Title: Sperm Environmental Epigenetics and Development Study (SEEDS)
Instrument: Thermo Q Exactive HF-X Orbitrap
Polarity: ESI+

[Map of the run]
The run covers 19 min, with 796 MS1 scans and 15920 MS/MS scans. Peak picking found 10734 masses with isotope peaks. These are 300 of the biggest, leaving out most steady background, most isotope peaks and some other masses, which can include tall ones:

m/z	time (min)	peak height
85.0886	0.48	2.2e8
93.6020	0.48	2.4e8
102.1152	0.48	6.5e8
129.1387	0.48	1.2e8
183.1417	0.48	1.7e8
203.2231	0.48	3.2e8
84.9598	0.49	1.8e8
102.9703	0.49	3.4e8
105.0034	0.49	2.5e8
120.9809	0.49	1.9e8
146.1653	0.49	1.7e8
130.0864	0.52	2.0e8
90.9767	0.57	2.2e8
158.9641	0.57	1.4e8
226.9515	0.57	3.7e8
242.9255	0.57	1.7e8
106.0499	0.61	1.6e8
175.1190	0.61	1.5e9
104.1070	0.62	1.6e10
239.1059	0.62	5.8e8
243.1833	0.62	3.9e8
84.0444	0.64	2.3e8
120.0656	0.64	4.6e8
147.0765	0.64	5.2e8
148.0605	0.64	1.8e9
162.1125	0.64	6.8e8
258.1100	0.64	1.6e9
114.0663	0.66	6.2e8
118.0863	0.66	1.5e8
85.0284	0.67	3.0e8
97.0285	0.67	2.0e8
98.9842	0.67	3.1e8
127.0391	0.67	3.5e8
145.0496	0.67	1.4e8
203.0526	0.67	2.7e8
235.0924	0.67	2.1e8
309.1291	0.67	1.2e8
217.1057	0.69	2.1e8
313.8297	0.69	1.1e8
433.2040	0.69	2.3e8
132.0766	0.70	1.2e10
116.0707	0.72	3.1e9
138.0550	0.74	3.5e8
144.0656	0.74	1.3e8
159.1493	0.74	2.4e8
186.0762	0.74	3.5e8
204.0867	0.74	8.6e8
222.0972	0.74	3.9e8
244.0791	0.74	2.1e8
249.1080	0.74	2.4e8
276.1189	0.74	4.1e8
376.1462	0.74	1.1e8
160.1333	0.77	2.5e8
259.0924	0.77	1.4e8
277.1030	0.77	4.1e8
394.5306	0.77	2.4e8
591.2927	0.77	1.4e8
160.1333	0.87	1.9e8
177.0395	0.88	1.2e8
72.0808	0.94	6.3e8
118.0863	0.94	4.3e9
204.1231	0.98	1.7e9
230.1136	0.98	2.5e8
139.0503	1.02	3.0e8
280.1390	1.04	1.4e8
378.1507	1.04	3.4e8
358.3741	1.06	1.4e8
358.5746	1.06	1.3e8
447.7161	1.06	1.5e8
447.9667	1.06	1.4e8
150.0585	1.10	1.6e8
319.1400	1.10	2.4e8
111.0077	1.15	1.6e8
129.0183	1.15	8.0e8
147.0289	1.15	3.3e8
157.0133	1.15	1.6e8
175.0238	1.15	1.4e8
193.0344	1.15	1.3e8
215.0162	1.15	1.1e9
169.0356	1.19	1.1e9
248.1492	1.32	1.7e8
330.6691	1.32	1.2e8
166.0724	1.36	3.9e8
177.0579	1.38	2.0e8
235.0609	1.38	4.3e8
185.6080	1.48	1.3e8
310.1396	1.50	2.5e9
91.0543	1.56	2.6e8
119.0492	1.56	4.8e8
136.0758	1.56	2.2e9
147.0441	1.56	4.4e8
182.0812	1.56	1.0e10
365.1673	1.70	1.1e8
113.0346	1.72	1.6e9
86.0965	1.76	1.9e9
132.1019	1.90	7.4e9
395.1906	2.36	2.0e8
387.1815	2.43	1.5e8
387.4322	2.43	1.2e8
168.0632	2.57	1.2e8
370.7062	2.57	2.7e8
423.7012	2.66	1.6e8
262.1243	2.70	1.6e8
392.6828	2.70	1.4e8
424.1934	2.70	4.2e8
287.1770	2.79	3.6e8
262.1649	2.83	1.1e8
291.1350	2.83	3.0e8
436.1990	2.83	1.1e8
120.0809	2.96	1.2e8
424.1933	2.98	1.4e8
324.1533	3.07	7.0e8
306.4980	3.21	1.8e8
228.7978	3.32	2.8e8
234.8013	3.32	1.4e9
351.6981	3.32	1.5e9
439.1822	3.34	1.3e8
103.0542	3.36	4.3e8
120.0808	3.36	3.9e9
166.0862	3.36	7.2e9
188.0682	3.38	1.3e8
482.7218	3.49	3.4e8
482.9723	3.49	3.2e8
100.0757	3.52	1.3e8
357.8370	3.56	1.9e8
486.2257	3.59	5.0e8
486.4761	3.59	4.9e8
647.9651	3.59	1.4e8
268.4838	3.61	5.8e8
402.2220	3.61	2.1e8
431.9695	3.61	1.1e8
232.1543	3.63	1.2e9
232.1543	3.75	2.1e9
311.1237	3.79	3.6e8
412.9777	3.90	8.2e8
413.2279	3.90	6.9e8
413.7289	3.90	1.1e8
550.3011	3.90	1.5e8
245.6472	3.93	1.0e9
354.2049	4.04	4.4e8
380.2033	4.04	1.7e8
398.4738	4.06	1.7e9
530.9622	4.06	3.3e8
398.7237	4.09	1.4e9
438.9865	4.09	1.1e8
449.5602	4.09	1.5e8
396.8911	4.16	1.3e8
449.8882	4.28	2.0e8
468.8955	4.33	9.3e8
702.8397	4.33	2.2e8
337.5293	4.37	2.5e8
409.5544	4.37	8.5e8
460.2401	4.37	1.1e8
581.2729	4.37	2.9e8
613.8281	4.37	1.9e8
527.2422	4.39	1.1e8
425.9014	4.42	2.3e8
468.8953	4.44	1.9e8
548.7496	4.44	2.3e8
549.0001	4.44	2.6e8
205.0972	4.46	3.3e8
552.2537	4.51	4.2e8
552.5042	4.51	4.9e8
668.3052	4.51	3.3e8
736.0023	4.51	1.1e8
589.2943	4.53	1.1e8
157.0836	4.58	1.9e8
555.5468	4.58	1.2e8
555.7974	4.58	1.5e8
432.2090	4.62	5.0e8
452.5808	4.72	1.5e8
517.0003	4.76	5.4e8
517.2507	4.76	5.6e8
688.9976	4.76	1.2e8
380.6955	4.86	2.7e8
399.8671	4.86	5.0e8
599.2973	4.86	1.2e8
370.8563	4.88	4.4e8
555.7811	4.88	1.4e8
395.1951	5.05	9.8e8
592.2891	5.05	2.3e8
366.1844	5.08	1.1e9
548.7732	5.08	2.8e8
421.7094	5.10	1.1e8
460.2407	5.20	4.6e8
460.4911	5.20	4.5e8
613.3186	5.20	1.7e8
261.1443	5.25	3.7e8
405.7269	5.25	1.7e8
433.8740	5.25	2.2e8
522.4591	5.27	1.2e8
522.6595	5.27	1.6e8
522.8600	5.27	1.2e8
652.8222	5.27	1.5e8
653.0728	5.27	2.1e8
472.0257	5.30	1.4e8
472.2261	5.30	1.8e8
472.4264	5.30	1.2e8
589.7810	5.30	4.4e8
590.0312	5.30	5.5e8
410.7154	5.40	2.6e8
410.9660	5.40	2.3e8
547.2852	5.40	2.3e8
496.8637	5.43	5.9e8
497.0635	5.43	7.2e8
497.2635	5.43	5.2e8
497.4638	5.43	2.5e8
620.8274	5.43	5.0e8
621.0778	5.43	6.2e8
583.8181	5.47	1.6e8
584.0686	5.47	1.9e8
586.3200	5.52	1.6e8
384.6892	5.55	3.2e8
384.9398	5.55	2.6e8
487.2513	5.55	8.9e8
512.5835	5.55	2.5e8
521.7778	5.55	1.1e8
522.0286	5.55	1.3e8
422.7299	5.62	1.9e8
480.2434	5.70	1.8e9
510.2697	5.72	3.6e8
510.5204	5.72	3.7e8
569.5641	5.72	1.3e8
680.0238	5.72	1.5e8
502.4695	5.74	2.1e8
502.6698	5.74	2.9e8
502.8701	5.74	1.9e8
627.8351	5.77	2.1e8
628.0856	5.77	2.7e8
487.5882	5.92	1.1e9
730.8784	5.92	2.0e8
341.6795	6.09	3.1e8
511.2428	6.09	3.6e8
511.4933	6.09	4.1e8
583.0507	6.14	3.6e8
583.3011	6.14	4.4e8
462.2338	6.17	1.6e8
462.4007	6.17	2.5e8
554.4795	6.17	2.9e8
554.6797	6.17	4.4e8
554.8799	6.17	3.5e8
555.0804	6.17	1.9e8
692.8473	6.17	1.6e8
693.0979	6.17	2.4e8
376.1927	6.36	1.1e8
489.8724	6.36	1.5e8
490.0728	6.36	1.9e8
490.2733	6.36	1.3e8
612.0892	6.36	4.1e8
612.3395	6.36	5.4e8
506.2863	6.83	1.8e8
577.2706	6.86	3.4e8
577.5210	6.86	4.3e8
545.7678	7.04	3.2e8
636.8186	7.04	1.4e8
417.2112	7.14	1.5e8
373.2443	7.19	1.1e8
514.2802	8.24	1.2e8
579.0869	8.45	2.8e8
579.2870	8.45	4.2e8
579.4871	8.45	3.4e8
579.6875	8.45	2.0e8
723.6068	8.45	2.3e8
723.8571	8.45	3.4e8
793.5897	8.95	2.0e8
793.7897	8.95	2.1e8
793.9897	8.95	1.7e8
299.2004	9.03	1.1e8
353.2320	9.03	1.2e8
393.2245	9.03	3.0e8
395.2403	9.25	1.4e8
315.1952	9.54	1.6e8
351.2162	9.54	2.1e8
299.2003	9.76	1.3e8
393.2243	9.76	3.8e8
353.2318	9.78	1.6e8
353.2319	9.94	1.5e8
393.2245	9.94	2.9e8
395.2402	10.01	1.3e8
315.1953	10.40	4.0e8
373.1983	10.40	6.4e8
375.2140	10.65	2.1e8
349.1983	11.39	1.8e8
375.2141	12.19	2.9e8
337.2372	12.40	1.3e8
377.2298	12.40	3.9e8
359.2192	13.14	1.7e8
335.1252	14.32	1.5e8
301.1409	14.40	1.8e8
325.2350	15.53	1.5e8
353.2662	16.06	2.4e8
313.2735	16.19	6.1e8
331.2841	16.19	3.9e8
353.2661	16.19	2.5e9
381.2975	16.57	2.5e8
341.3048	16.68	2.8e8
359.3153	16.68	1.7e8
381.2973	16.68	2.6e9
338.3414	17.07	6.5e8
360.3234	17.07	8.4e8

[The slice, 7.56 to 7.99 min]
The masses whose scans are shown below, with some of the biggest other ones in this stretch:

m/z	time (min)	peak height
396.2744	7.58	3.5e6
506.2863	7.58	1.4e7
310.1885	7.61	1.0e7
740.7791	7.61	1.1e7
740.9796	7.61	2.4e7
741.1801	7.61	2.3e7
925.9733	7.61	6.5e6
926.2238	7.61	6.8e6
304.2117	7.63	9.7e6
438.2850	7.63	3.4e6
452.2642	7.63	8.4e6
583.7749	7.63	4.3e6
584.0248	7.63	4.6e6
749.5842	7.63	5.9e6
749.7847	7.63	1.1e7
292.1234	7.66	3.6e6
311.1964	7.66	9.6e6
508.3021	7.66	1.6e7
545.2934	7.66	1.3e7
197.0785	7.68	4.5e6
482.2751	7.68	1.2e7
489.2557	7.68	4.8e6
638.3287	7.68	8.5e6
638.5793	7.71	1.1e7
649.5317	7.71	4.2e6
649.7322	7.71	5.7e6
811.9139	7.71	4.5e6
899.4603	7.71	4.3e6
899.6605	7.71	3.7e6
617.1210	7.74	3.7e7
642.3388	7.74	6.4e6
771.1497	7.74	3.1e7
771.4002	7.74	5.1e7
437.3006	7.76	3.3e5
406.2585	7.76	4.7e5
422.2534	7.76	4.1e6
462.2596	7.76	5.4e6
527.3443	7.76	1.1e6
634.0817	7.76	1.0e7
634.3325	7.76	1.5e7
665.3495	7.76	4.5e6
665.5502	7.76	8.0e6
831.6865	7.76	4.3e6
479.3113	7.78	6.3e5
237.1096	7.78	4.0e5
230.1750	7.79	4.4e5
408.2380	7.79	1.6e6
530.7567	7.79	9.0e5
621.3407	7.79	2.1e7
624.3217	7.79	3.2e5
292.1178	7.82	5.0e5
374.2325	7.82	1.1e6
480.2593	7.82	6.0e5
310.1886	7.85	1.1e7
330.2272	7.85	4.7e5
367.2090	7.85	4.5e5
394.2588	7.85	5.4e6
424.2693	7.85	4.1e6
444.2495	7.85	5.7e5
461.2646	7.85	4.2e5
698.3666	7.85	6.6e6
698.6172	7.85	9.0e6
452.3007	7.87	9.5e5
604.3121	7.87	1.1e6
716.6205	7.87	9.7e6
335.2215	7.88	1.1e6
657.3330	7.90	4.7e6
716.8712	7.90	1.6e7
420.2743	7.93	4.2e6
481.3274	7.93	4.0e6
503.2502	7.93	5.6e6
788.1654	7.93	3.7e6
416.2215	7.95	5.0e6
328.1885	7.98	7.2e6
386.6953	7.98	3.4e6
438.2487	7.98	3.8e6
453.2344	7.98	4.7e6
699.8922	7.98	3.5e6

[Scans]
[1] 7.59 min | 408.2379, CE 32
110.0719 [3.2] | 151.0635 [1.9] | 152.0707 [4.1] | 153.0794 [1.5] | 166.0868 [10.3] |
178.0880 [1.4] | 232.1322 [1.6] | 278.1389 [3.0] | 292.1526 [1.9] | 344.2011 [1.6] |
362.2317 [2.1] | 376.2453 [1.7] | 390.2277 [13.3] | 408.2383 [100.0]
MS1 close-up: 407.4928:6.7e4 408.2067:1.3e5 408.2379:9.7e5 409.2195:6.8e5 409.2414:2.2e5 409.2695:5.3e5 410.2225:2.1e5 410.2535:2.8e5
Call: Likely formula C22H33NO6 ([M+H]+, ion C22H34NO6+). Estimated probability 0.84.
Assigned peaks: 408.2383 = C22H34NO6+ precursor; 390.2277 = C22H32NO5+ (H2O lost); 362.2317 = C21H32NO4+ (CH2O2 lost); 278.1389 = C15H20NO4+; 166.0868 = C9H12NO2+; 153.0794 = C8H11NO2+•; 152.0707 = C8H10NO2+; 151.0635 = C8H9NO2+•

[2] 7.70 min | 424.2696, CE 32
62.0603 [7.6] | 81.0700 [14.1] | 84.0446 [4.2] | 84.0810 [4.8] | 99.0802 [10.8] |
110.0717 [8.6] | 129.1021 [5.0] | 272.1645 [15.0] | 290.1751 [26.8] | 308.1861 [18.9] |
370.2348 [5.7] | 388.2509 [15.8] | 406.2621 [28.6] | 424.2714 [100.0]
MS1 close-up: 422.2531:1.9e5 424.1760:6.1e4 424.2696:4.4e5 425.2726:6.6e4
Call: Best ion formula, uncertain: C23H38NO6+. Estimated probability 0.63.
Assigned peaks: 424.2714 = C23H38NO6+ precursor; 370.2348 = C20H34O6+•; 308.1861 = C17H26NO4+; 290.1751 = C17H24NO3+; 99.0802 = C6H11O+; 84.0810 = C5H10N+; 84.0446 = C4H6NO+; 81.0700 = C6H9+; 62.0603 = C2H8NO+

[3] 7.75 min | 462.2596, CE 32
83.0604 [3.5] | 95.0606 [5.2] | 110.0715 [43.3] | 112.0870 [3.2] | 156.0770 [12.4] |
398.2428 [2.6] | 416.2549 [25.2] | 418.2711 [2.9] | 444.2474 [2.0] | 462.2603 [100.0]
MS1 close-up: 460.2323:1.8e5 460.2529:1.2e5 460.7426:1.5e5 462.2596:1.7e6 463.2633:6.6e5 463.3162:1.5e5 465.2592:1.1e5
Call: Likely formula C24H35N3O6 ([M+H]+, ion C24H36N3O6+). Estimated probability 0.81.
Assigned peaks: 462.2603 = C24H36N3O6+ precursor; 418.2711 = C23H36N3O4+ (CO2 lost); 416.2549 = C23H34N3O4+ (CH2O2 lost); 398.2428 = C23H32N3O3+ (CH2O2 + H2O lost); 156.0770 = C6H10N3O2+; 112.0870 = C5H10N3+; 110.0715 = C5H8N3+; 95.0606 = C5H7N2+; 83.0604 = C4H7N2+

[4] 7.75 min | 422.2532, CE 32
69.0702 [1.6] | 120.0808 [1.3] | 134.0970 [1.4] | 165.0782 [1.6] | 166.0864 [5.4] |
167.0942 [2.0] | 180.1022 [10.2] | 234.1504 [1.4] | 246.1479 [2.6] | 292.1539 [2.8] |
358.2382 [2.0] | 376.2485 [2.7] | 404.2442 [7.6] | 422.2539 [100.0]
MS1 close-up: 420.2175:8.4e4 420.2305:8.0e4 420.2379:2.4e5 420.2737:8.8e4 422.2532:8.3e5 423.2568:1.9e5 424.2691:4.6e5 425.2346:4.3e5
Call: Best ion formula, uncertain: C23H36NO6+. Estimated probability 0.59.
Assigned peaks: 422.2539 = C23H36NO6+ precursor; 404.2442 = C23H34NO5+ (H2O lost); 376.2485 = C22H34NO4+ (CH2O2 lost); 358.2382 = C22H32NO3+ (CH2O2 + H2O lost); 292.1539 = C16H22NO4+; 180.1022 = C10H14NO2+; 167.0942 = C9H13NO2+•; 166.0864 = C9H12NO2+; 165.0782 = C9H11NO2+•; 134.0970 = C9H12N+; 120.0808 = C8H10N+; 69.0702 = C5H9+

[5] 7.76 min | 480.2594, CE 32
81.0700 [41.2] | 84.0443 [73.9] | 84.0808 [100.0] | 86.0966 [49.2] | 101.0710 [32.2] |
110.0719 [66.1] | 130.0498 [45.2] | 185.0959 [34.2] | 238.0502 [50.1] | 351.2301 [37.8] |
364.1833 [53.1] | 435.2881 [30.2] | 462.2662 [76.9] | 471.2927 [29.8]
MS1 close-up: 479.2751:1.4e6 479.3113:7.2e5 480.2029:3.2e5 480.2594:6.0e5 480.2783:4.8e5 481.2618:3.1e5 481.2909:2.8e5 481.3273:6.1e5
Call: Best ion formula, uncertain: C25H38NO8+. This spectrum alone may not be enough to confirm it. Estimated probability 0.60. The spectrum may be mixed.
Assigned peaks: 238.0502 = C14H8NO3+; 185.0959 = C13H13O+; 130.0498 = C5H8NO3+; 86.0966 = C5H12N+; 84.0808 = C5H10N+; 84.0443 = C4H6NO+; 81.0700 = C6H9+

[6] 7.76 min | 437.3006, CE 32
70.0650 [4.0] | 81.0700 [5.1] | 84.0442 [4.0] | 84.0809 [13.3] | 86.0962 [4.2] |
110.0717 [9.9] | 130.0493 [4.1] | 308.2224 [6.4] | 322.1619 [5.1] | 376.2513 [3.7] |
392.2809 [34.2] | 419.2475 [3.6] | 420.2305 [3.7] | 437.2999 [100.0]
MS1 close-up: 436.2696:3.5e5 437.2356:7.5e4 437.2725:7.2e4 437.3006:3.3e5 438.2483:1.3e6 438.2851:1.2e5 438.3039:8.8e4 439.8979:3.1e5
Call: Ranked ion formulas (unconfirmed): C24H41N2O5+ 0.47. Fragments with one fitting formula: 110.0717 C5H8N3+, 86.0962 C5H12N+, 84.0809 C5H10N+, 84.0442 C4H6NO+, 81.0700 C6H9+, 70.0650 C4H8N+. Possible markers: 110.0717 (histidine immonium), 84.0809 (lysine or pipecolate immonium).

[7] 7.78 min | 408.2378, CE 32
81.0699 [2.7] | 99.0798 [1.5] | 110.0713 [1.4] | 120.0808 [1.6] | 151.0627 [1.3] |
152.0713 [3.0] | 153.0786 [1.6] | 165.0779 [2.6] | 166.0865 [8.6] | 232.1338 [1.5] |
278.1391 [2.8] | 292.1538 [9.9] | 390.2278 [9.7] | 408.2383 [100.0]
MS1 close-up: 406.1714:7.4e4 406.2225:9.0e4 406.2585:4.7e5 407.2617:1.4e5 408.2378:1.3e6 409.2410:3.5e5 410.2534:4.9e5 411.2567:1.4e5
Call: Ion formula C22H34NO6+; adduct and structure open. Estimated probability 0.99.
Assigned peaks: 408.2383 = C22H34NO6+ precursor; 390.2278 = C22H32NO5+ (H2O lost); 292.1538 = C16H22NO4+; 278.1391 = C15H20NO4+; 232.1338 = C14H18NO2+; 166.0865 = C9H12NO2+; 165.0779 = C9H11NO2+•; 153.0786 = C8H11NO2+•; 152.0713 = C8H10NO2+; 151.0627 = C8H9NO2+•; 120.0808 = C8H10N+; 99.0798 = C6H11O+; 81.0699 = C6H9+

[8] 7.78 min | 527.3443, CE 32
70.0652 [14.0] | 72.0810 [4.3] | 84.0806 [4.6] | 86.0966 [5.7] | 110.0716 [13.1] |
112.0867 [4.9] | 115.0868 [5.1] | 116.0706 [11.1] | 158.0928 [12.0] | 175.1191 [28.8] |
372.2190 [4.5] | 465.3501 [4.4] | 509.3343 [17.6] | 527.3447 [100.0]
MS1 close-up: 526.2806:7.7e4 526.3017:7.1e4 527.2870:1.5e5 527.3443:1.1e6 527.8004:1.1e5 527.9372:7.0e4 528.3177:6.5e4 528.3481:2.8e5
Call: Likely formula C26H46N4O7 ([M+H]+, ion C26H47N4O7+). Estimated probability 0.93.
Assigned peaks: 527.3447 = C26H47N4O7+ precursor; 509.3343 = C26H45N4O6+ (H2O lost); 175.1191 = C6H15N4O2+; 158.0928 = C6H12N3O2+; 116.0706 = C5H10NO2+; 115.0868 = C5H11N2O+; 112.0867 = C5H10N3+; 110.0716 = C5H8N3+; 86.0966 = C5H12N+; 84.0806 = C5H10N+; 72.0810 = C4H10N+; 70.0652 = C4H8N+

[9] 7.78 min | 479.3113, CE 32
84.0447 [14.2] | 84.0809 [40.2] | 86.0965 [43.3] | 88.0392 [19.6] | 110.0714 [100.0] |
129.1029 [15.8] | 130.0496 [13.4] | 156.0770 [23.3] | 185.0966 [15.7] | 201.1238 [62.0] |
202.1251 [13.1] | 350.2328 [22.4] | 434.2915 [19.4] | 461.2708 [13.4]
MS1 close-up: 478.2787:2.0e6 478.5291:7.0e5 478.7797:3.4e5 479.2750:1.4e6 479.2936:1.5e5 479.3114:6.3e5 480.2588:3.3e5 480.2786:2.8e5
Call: Best ion formula, uncertain: C26H43N2O6+. This ion alone may not settle the call. Estimated probability 0.54. The spectrum may be mixed.
Assigned peaks: 434.2915 = C25H40NO5+ (CH3NO lost); 350.2328 = C20H32NO4+; 201.1238 = C9H17N2O3+; 185.0966 = C13H13O+; 130.0496 = C5H8NO3+; 129.1029 = C6H13N2O+; 88.0392 = C3H6NO2+; 86.0965 = C5H12N+; 84.0809 = C5H10N+; 84.0447 = C4H6NO+

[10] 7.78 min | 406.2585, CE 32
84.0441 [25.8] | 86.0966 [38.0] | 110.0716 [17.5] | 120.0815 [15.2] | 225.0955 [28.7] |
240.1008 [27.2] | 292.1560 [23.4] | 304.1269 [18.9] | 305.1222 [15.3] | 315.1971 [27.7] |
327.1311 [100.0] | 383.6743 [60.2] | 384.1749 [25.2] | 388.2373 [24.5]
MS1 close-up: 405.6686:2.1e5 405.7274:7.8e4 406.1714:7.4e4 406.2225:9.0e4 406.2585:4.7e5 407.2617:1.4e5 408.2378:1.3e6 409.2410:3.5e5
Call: Best ion formula, uncertain: C23H36NO5+. This ion alone may not settle the call. The spectrum may be mixed.

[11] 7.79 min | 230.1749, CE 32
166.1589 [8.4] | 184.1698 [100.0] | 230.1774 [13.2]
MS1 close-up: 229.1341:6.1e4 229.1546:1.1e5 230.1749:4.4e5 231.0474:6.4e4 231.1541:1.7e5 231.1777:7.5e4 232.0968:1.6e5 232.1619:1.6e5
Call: Likely formula C12H23NO3 ([M+H]+, ion C12H24NO3+). Estimated probability 1.00. Likely class: Carboxylic acids and derivatives.
Assigned peaks: 230.1774 = C12H24NO3+ precursor; 184.1698 = C11H22NO+ (CH2O2 lost); 166.1589 = C11H20N+ (CH2O2 + H2O lost)

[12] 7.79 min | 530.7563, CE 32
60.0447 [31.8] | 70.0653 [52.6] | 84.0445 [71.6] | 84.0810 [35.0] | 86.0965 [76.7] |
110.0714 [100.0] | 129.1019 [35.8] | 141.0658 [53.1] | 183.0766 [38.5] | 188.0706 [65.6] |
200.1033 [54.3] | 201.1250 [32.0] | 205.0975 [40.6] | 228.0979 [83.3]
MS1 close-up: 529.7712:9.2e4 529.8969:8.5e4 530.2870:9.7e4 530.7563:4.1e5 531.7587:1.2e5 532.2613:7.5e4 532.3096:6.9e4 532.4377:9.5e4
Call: Fragments with one fitting formula: 141.0658 C6H9N2O2+, 110.0714 C5H8N3+, 86.0965 C5H12N+, 84.0810 C5H10N+, 84.0445 C4H6NO+, 70.0653 C4H8N+, 60.0447 C2H6NO+. Possible markers: 110.0714 (histidine immonium), 86.0965 (leucine or isoleucine immonium), 84.0810 (lysine or pipecolate immonium).

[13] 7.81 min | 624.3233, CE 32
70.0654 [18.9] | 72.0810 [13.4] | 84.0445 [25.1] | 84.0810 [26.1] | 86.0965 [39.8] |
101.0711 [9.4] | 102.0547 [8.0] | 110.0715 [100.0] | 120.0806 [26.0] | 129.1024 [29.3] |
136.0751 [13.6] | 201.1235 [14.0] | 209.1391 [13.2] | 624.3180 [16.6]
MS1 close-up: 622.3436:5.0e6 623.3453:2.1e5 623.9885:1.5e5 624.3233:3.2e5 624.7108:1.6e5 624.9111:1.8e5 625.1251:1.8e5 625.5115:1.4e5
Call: Ranked ion formulas (unconfirmed): C29H46N5O10+ 0.08. Fragments with one fitting formula: 129.1024 C6H13N2O+, 120.0806 C8H10N+, 110.0715 C5H8N3+, 102.0547 C4H8NO2+, 101.0711 C4H9N2O+, 86.0965 C5H12N+, 84.0810 C5H10N+, 84.0445 C4H6NO+, 72.0810 C4H10N+, 70.0654 C4H8N+. Possible markers: 120.0806 (phenylalanine immonium), 110.0715 (histidine immonium), 86.0965 (leucine or isoleucine immonium). The spectrum may be mixed.

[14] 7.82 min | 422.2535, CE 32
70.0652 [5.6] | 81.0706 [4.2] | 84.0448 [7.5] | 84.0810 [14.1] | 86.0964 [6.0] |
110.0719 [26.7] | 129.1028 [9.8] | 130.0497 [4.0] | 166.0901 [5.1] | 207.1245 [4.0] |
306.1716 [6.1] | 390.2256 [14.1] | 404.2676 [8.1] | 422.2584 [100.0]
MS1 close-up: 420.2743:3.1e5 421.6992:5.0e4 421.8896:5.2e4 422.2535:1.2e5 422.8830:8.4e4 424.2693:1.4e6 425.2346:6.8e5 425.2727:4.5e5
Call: Fragments with one fitting formula: 130.0497 C5H8NO3+, 129.1028 C6H13N2O+, 86.0964 C5H12N+, 84.0810 C5H10N+, 84.0448 C4H6NO+, 70.0652 C4H8N+. Possible markers: 86.0964 (leucine or isoleucine immonium), 84.0810 (lysine or pipecolate immonium), 84.0448 (glutamate or glutamine fragment). The spectrum may be mixed.

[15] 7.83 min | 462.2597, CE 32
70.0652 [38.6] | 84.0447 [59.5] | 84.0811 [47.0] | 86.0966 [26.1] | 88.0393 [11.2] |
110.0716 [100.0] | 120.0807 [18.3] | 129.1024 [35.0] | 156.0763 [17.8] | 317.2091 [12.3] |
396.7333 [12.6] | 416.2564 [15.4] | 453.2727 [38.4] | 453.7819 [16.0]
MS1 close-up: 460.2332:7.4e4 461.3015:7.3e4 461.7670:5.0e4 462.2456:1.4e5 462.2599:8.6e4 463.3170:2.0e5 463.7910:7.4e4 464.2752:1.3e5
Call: Ranked ion formulas (unconfirmed): C24H36N3O6+ 0.79. Top candidate: [M+H]+ of C24H35N3O6. Under C24H36N3O6+: assigned product ions: 156.0763 C6H10N3O2+, 129.1024 C6H13N2O+, 120.0807 C8H10N+, 110.0716 C5H8N3+, 88.0393 C3H6NO2+, 86.0966 C5H12N+, 84.0811 C5H10N+, 84.0447 C4H6NO+, 70.0652 C4H8N+. The spectrum may be mixed.

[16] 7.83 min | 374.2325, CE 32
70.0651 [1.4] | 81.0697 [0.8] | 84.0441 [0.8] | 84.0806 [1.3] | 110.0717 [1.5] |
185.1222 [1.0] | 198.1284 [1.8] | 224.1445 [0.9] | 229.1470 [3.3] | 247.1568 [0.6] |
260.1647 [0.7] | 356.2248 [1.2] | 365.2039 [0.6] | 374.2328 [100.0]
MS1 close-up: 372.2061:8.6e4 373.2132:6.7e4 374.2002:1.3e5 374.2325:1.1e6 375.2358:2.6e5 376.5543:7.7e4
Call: Best ion formula, uncertain: C22H32NO4+. Estimated probability 0.79.
Assigned peaks: 374.2328 = C22H32NO4+ precursor; 260.1647 = C16H22NO2+; 247.1568 = C15H21NO2+•; 229.1470 = C15H19NO+•; 224.1445 = C16H18N+; 198.1284 = C14H16N+; 84.0806 = C5H10N+; 84.0441 = C4H6NO+; 81.0697 = C6H9+; 70.0651 = C4H8N+

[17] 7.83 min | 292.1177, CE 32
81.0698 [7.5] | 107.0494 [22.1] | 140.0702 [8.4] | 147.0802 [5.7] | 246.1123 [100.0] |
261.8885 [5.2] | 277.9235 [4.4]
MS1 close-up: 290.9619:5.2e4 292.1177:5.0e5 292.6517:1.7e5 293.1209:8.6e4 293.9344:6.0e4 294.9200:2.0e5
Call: Likely formula C15H17NO5 ([M+H]+, ion C15H18NO5+). Estimated probability 0.80.
Assigned peaks: 246.1123 = C14H16NO3+ (CH2O2 lost); 147.0802 = C10H11O+; 140.0702 = C7H10NO2+; 107.0494 = C7H7O+; 81.0698 = C6H9+

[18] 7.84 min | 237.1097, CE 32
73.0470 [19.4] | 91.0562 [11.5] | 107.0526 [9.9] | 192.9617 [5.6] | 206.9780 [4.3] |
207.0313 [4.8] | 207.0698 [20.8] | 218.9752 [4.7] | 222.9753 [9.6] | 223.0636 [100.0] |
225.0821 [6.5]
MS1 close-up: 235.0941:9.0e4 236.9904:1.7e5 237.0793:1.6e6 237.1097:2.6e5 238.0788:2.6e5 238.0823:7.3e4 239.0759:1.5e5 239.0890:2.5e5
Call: Likely siloxane background ion. Estimated probability 0.95. The spectrum may be mixed.

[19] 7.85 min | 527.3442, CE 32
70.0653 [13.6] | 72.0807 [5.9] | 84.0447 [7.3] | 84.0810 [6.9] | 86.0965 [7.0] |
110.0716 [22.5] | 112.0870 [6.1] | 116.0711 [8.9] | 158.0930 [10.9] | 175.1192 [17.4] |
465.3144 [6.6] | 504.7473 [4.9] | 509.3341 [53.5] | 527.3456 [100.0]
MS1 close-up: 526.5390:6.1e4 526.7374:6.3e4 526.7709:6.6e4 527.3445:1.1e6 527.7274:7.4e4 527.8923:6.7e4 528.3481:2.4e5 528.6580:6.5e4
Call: Best ion formula, uncertain: C26H47N4O7+. Estimated probability 0.56.
Assigned peaks: 527.3456 = C26H47N4O7+ precursor; 509.3341 = C26H45N4O6+ (H2O lost); 175.1192 = C6H15N4O2+; 158.0930 = C6H12N3O2+; 116.0711 = C5H10NO2+; 112.0870 = C5H10N3+; 110.0716 = C5H8N3+; 86.0965 = C5H12N+; 84.0810 = C5H10N+; 84.0447 = C4H6NO+; 72.0807 = C4H10N+; 70.0653 = C4H8N+

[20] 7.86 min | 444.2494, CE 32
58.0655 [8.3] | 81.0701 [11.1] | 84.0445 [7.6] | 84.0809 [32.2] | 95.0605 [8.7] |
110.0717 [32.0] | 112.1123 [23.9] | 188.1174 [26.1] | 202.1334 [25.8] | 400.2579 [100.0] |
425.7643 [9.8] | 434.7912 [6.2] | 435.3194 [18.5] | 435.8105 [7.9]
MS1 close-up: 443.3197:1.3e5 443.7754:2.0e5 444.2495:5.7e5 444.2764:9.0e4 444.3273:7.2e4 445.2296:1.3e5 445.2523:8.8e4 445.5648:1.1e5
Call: Ion formula C24H34N3O5+; adduct and structure open. This ion alone may not settle the call. The spectrum may be mixed.

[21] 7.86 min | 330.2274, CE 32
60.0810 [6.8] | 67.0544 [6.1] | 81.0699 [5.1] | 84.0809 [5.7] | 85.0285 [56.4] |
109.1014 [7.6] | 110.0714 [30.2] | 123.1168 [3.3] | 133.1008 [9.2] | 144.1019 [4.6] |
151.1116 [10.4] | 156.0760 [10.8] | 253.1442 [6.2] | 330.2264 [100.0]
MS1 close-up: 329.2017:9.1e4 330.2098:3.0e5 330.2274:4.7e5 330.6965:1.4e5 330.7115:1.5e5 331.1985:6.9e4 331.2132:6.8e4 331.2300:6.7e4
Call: Likely formula C17H31NO5 ([M+H]+, ion C17H32NO5+). Estimated probability 0.81. Likely class: Fatty Acyls. The spectrum may be mixed.
Assigned peaks: 330.2264 = C17H32NO5+ precursor; 253.1442 = C14H21O4+; 151.1116 = C10H15O+; 144.1019 = C7H14NO2+; 133.1008 = C10H13+; 123.1168 = C9H15+; 109.1014 = C8H13+; 85.0285 = C4H5O2+; 84.0809 = C5H10N+; 81.0699 = C6H9+; 67.0544 = C5H7+; 60.0810 = C3H10N+

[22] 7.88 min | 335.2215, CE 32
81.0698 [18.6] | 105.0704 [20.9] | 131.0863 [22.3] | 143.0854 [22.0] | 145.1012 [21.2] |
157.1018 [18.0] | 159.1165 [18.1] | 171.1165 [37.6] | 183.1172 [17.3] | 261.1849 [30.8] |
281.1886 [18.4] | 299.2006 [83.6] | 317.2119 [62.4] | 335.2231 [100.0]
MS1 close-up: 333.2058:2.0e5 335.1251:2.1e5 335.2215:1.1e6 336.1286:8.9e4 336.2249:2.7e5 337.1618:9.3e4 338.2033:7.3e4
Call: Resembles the [M+H]+ spectrum of Verrucarol (CC1=CC2OC3CC(O)C(C)(C2(CO)CC1)C31CO1, m/z 267.1591); the precursor differs by +C5H8. Ion C20H31O4+, neutral C20H30O4. Treat the relationship as a lead only.
Assigned peaks: 335.2231 = C20H31O4+ precursor; 317.2119 = C20H29O3+ (H2O lost); 299.2006 = C20H27O2+ (2 H2O lost); 183.1172 = C14H15+; 171.1165 = C13H15+; 159.1165 = C12H15+; 157.1018 = C12H13+; 145.1012 = C11H13+; 143.0854 = C11H11+; 131.0863 = C10H11+; 105.0704 = C8H9+; 81.0698 = C6H9+

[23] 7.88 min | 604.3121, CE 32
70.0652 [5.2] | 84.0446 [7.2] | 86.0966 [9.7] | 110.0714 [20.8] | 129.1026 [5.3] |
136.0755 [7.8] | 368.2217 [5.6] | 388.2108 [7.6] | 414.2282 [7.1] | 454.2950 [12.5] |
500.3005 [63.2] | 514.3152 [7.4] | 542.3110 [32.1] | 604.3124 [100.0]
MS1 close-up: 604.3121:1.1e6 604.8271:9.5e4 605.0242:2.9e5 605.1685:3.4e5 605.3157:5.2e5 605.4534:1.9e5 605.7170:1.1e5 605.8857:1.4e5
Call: Fragments with one fitting formula: 136.0755 C8H10NO+, 129.1026 C6H13N2O+, 110.0714 C5H8N3+, 86.0966 C5H12N+, 84.0446 C4H6NO+, 70.0652 C4H8N+. Possible markers: 110.0714 (histidine immonium), 86.0966 (leucine or isoleucine immonium).

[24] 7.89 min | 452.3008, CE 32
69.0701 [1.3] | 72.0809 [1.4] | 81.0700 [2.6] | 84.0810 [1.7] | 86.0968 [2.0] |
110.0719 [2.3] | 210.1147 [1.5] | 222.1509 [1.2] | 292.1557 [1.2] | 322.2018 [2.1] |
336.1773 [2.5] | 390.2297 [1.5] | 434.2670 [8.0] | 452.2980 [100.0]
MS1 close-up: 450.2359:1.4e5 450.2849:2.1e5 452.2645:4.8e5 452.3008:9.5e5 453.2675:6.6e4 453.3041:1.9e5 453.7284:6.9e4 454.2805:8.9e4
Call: Fragments with one fitting formula: 86.0968 C5H12N+, 84.0810 C5H10N+, 81.0700 C6H9+, 72.0809 C4H10N+, 69.0701 C5H9+. Possible markers: 86.0968 (leucine or isoleucine immonium), 84.0810 (lysine or pipecolate immonium).

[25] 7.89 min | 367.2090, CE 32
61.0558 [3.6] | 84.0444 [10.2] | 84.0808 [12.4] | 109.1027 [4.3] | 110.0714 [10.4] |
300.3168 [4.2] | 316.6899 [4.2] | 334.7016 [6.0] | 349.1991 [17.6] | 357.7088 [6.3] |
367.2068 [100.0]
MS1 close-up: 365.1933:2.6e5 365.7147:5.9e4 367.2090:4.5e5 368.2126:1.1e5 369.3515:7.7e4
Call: Ranked ion formulas (unconfirmed): C16H27N6O4+ 0.75. Top candidate: [M+H]+ of C16H26N6O4. Under C16H27N6O4+: peaks explained: 349.1991 C16H25N6O3+, 110.0714 C5H8N3+, 84.0808 C5H10N+, 84.0444 C4H6NO+. Losses from the precursor: H2O to 349.1991.

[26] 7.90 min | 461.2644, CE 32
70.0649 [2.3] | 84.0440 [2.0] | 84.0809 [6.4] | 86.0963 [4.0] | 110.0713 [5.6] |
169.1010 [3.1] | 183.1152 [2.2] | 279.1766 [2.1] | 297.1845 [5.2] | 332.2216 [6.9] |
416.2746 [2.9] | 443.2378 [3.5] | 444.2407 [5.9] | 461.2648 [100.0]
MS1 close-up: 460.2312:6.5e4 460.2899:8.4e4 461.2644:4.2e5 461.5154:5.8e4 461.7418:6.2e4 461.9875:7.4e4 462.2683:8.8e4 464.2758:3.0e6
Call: Best ion formula, uncertain: C25H37N2O6+. This ion alone may not settle the call. Estimated probability 0.73.
Assigned peaks: 461.2648 = C25H37N2O6+ precursor; 332.2216 = C20H30NO3+; 297.1845 = C20H25O2+; 169.1010 = C13H13+; 86.0963 = C5H12N+; 84.0809 = C5H10N+; 84.0440 = C4H6NO+; 70.0649 = C4H8N+

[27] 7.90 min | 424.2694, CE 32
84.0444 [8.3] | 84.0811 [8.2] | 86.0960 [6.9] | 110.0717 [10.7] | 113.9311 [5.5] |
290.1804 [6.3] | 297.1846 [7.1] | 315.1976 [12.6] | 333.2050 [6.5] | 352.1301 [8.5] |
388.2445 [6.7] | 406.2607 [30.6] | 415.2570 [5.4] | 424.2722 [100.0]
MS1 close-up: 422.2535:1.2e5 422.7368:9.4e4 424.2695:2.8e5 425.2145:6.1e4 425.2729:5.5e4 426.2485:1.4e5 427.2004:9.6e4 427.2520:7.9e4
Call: Best ion formula, uncertain: C23H38NO6+. Estimated probability 0.67.
Assigned peaks: 424.2722 = C23H38NO6+ precursor; 406.2607 = C23H36NO5+ (H2O lost); 297.1846 = C20H25O2+; 86.0960 = C5H12N+; 84.0811 = C5H10N+; 84.0444 = C4H6NO+

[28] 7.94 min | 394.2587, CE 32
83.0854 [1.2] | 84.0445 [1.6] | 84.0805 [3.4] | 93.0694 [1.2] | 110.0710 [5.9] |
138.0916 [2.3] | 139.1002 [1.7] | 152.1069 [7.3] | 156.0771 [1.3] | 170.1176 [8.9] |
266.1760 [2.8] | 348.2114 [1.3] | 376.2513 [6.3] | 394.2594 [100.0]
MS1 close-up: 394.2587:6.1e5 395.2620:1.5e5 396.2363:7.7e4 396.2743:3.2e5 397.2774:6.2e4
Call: Best ion formula, uncertain: C22H36NO5+. Estimated probability 0.58.
Assigned peaks: 394.2594 = C22H36NO5+ precursor; 266.1760 = C15H24NO3+; 170.1176 = C9H16NO2+; 152.1069 = C9H14NO+; 138.0916 = C8H12NO+; 93.0694 = C7H9+; 84.0805 = C5H10N+; 84.0445 = C4H6NO+; 83.0854 = C6H11+

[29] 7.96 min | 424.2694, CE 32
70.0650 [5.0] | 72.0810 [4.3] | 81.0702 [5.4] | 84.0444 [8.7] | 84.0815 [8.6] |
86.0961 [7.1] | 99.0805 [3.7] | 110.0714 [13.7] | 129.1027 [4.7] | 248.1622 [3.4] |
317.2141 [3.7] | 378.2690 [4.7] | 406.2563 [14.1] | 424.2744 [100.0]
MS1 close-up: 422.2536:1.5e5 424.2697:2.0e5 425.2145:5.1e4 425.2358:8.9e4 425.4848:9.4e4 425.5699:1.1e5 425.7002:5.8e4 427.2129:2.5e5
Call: Fragments with one fitting formula: 129.1027 C6H13N2O+, 110.0714 C5H8N3+, 99.0805 C6H11O+, 86.0961 C5H12N+, 84.0444 C4H6NO+, 81.0702 C6H9+, 72.0810 C4H10N+, 70.0650 C4H8N+. Possible markers: 110.0714 (histidine immonium), 86.0961 (leucine or isoleucine immonium), 84.0444 (glutamate or glutamine fragment).

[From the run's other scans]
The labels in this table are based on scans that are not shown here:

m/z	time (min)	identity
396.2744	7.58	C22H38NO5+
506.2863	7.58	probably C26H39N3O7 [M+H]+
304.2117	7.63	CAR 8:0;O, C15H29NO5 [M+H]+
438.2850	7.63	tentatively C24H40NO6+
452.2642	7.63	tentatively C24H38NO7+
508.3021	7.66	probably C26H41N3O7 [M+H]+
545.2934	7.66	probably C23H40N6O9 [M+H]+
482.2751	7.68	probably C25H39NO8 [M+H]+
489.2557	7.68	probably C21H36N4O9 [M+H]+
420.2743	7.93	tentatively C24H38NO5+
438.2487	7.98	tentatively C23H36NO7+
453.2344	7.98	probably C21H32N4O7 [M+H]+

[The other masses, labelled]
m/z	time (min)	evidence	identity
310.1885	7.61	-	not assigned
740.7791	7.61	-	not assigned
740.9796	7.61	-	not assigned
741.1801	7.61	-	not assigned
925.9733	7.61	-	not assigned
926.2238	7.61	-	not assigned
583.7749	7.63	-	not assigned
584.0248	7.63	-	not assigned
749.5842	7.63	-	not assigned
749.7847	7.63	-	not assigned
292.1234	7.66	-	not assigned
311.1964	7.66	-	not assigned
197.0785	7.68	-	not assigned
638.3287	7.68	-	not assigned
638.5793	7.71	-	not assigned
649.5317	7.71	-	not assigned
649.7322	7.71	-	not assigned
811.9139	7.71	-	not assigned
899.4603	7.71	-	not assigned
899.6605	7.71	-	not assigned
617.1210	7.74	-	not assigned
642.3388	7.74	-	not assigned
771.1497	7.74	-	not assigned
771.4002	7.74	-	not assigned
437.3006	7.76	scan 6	not assigned
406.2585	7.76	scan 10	tentatively C23H36NO5+ (the spectrum may be mixed)
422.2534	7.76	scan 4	tentatively C23H36NO6+
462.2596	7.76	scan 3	probably C24H35N3O6 [M+H]+
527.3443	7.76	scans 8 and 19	probably C26H46N4O7 [M+H]+
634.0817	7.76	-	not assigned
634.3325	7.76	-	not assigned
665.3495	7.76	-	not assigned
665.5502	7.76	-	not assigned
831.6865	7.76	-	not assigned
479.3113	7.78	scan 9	tentatively C26H43N2O6+ (the spectrum may be mixed)
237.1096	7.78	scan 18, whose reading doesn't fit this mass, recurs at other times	not assigned (perhaps background, or a peak's tail)
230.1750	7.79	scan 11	probably C12H23NO3 [M+H]+
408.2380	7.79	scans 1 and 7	probably C22H33NO6 [M+H]+
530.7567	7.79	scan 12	not assigned
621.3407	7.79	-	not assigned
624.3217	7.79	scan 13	not assigned
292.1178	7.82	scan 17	probably C15H17NO5 [M+H]+
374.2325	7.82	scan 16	tentatively C22H32NO4+
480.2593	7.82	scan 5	tentatively C25H38NO8+ (the spectrum may be mixed)
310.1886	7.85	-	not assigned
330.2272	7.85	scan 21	probably C17H31NO5 [M+H]+ (the spectrum may be mixed)
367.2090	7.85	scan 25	not assigned
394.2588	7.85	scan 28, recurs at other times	tentatively C22H36NO5+ (perhaps background, or a peak's tail)
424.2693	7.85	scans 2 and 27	tentatively C23H38NO6+
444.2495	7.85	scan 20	probably C24H34N3O5+ (the spectrum may be mixed)
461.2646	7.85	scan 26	tentatively C25H37N2O6+
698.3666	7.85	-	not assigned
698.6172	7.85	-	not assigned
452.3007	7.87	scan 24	not assigned
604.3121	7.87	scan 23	not assigned
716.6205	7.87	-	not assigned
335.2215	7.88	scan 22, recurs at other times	probably C20H30O4 [M+H]+ (perhaps background, or a peak's tail)
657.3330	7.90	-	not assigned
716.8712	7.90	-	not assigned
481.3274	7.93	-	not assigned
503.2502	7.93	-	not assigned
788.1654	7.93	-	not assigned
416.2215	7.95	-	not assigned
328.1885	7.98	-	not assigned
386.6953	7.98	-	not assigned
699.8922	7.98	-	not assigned